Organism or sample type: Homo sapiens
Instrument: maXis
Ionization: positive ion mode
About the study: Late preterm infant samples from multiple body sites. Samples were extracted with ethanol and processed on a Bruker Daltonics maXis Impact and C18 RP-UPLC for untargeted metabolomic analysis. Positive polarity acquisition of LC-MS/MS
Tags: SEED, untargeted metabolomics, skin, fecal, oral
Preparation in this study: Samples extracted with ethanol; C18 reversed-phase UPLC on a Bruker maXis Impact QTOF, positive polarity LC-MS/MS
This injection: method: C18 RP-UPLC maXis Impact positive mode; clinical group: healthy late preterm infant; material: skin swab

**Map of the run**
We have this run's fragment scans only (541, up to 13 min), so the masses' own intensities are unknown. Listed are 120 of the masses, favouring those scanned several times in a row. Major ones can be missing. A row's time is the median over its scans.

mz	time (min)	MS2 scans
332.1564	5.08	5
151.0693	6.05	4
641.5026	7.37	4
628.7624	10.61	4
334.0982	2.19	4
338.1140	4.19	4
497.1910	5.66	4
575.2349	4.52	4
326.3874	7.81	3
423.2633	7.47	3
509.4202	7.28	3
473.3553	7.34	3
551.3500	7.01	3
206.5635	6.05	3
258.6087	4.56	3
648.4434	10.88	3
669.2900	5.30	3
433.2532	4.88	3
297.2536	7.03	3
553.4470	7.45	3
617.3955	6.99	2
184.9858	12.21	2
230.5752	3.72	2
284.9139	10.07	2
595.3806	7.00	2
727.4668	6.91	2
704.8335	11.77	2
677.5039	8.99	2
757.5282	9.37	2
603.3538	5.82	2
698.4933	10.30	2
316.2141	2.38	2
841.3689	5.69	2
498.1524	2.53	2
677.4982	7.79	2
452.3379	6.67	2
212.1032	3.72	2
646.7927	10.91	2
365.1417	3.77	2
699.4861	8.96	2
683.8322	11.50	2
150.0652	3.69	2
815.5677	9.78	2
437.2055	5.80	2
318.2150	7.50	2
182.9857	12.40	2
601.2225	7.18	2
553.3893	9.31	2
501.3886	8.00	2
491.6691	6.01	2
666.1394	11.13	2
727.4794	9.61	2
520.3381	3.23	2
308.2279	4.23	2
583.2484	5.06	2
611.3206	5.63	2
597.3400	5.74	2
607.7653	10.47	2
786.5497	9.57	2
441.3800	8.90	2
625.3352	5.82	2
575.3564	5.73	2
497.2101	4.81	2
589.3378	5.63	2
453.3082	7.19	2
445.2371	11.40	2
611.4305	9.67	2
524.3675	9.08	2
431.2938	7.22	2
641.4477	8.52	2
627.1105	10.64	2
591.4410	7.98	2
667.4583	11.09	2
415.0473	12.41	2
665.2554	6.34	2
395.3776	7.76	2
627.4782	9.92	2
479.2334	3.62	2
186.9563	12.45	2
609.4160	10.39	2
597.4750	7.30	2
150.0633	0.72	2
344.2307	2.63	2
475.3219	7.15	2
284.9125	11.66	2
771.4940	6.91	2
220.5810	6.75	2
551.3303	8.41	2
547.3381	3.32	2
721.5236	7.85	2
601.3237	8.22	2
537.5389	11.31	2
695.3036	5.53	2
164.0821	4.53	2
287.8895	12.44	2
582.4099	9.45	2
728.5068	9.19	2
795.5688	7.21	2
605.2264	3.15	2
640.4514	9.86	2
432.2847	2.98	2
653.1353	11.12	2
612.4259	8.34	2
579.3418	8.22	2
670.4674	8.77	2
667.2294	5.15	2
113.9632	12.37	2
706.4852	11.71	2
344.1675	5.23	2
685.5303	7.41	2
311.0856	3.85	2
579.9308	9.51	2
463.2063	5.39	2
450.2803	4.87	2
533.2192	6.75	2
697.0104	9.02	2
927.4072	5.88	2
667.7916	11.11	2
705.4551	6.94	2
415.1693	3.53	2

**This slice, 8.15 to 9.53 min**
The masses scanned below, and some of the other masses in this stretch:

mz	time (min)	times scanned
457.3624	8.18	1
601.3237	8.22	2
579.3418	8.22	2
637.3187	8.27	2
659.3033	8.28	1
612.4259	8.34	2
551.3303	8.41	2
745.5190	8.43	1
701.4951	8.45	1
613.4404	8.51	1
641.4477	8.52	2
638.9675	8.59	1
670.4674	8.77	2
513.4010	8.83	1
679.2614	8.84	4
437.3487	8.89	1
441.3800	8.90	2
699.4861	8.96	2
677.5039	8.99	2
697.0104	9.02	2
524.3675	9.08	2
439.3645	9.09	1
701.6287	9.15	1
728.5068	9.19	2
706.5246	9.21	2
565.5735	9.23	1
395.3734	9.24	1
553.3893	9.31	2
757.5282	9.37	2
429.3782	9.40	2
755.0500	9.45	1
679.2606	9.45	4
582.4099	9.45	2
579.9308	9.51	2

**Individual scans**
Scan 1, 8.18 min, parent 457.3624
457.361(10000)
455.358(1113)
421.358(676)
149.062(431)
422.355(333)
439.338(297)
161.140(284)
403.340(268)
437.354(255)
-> Mass differences fit HF to 437.354. Fragments with one fitting formula: 161.140 C6H17N4O+.

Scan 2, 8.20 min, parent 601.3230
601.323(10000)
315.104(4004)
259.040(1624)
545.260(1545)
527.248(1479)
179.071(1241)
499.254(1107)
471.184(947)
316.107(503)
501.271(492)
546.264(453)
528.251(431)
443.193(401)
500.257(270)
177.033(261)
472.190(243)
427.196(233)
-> Candidate ion formulas, none certain: C30H49O12+ 0.35. Mass differences fit C4H8 to 545.260.

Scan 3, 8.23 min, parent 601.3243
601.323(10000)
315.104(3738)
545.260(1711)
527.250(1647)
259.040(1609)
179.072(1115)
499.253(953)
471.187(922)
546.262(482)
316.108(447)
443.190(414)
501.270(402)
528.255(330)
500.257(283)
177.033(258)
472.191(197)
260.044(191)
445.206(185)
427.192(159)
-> Candidate ion formulas, none certain: C30H49O12+ 0.25. Mass differences fit C4H8 to 545.260.

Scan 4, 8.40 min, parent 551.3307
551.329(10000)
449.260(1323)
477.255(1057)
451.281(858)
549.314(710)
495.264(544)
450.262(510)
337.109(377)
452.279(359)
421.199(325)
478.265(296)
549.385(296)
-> Ion formula probably C33H44FN2O4+. A better scan would help confirm this.
Peaks:
- m/z 551.329 precursor
- m/z 495.264 C29H36FN2O4+ (loss of C4H8)
- m/z 477.255 C29H34FN2O3+ (loss of C4H10O)
Chance of each structure for C33H43FN2O4 [M+H]+:
- 0.27 Cc1nc2c(cc(C3CCC(C)(C)CC3)n2C)c(-c2cc(F)c3c(c2C)CCCO3)c1C(OC(C)(C)C)C(=O)O
- 0.73 something else

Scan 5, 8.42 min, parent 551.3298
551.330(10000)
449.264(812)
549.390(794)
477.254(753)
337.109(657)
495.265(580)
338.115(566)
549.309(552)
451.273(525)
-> C33H44FN2O4+; most likely C33H43FN2O4 as [M+H]+. No structure assigned. A better scan would help confirm this.
Peaks:
- m/z 551.330 precursor
- m/z 495.265 C29H36FN2O4+ (loss of C4H8)
- m/z 477.254 C29H34FN2O3+ (loss of C4H10O)
Chance of each structure for C33H43FN2O4 [M+H]+:
- 0.27 Cc1nc2c(cc(C3CCC(C)(C)CC3)n2C)c(-c2cc(F)c3c(c2C)CCCO3)c1C(OC(C)(C)C)C(=O)O
- 0.73 something else

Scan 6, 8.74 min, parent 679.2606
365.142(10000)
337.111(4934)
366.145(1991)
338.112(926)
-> Candidate ion formulas, none certain: C33H43O15+ 0.33.

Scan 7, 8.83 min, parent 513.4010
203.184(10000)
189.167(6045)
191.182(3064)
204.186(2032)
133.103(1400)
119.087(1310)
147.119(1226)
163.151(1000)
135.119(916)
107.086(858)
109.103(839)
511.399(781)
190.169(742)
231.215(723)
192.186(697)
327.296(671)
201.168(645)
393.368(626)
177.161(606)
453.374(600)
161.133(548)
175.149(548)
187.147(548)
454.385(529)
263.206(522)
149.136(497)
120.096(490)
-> Ion formula probably C33H53O4+. Much of the strong signal is not assigned to this ion.

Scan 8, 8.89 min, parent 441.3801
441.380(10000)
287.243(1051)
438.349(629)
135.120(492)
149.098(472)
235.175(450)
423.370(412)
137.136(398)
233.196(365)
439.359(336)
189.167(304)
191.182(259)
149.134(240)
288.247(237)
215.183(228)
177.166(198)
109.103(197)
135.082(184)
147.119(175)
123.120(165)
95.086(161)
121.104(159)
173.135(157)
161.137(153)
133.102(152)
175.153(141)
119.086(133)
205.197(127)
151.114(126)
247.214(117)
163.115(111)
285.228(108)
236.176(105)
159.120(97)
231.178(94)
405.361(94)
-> Mass differences fit H2O to 423.370. Fragments with one fitting formula: 151.114 C10H15O+, 149.134 C11H17+, 109.103 C8H13+.

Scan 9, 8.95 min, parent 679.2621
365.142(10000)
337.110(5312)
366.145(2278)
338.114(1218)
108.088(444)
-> Candidate ion formulas, none certain: C33H43O15+ 0.38.

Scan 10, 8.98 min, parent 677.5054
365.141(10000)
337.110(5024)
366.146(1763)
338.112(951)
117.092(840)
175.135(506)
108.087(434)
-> Ion formula probably C37H70N2NaO7+. A better scan would help confirm this.

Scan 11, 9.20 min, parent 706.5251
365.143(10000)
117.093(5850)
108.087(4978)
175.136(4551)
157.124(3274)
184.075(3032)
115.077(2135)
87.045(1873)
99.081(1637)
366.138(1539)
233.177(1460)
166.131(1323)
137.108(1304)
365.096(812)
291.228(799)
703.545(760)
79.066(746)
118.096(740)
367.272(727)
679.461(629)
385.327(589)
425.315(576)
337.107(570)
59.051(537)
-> Fragments with one fitting formula: 157.124 C9H17O2+, 117.093 C6H13O2+, 87.045 C4H7O2+, 59.051 C3H7O+.

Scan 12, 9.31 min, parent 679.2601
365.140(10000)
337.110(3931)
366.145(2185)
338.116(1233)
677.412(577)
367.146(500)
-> Candidate ion formulas, none certain: C33H43O15+ 0.32.

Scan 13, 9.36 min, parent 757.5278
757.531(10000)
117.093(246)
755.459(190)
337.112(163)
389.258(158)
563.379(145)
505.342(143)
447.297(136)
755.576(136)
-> Ion formula probably C42H75N2NaO6P+. Another ion of the same compound would help confirm this.
Peaks:
- m/z 757.531 precursor
- m/z 117.093 C6H13O2+

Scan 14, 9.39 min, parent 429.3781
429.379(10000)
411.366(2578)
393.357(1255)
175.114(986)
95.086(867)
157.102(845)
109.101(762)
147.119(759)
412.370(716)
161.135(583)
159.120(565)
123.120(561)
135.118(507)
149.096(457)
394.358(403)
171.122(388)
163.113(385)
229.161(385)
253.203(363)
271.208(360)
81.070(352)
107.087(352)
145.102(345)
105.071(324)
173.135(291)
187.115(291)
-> [M+H]+ of C29H48O2; a weak lead is CCC(CCC(C)C1CCC2C3C(=O)C=C4CC(O)CCC4(C)C3CCC12C)C(C)C or something close to it. Likely class: Steroids and steroid derivatives.
Peaks:
- m/z 429.379 precursor
- m/z 411.366 C29H47O+ (loss of H2O)
- m/z 393.357 C29H45+ (loss of 2 H2O)
- m/z 271.208 C19H27O+
- m/z 229.161 C16H21O+
- m/z 175.114 C12H15O+
- m/z 163.113 C11H15O+
- m/z 161.135 C12H17+
- m/z 157.102 C12H13+
- m/z 149.096 C10H13O+
- m/z 147.119 C11H15+
- m/z 145.102 C11H13+
- m/z 135.118 C10H15+
- m/z 109.101 C8H13+
- m/z 107.087 C8H11+
- m/z 105.071 C8H9+
- m/z 95.086 C7H11+
- m/z 81.070 C6H9+
Chance of each structure for C29H48O2 [M+H]+:
- 0.35 CCC(CCC(C)C1CCC2C3C(=O)C=C4CC(O)CCC4(C)C3CCC12C)C(C)C
- 0.07 CCC(CCC(C)C1CCC2C3C(C=O)=C4CC(O)CCC4(C)C3CCC12C)C(C)C
- 0.05 Stigmastane-3,6-dione, CCC(CCC(C)C1CCC2C3CC(=O)C4CC(=O)CCC4(C)C3CCC12C)C(C)C
- 0.53 something else

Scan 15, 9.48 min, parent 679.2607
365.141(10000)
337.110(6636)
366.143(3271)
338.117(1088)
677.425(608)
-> Candidate ion formulas, none certain: C33H43O15+ 0.33.

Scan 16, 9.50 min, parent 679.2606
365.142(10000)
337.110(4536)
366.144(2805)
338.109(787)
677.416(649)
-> Candidate ion formulas, none certain: C33H43O15+ 0.26.

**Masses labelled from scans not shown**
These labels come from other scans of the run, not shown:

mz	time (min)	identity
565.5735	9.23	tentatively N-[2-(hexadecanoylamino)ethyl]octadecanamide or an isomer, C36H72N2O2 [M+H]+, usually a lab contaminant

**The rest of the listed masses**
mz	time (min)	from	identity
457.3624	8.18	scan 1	no label
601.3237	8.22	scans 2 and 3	no label
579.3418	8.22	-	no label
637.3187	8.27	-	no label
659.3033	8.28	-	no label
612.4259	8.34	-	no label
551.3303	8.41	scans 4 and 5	probably C33H43FN2O4 [M+H]+
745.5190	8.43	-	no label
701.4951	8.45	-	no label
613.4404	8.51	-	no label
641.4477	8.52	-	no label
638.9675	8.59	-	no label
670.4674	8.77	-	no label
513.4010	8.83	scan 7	tentatively C33H53O4+ (the spectrum may be mixed)
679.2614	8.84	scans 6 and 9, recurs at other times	no label (perhaps background, or a peak's tail)
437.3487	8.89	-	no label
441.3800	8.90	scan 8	no label
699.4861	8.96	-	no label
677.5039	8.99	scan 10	tentatively C37H70N2NaO7+
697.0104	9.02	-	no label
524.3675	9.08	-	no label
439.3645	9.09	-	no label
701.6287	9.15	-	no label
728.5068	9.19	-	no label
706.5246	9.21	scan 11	no label
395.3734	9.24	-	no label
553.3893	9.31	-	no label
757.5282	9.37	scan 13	tentatively C42H75N2NaO6P+
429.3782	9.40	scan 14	tentatively CCC(CCC(C)C1CCC2C3C(=O)C=C4CC(O)CCC4(C)C3CCC12C)C(C)C or an isomer, C29H48O2 [M+H]+
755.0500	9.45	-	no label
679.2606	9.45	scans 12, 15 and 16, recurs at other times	no label (perhaps background, or a peak's tail)
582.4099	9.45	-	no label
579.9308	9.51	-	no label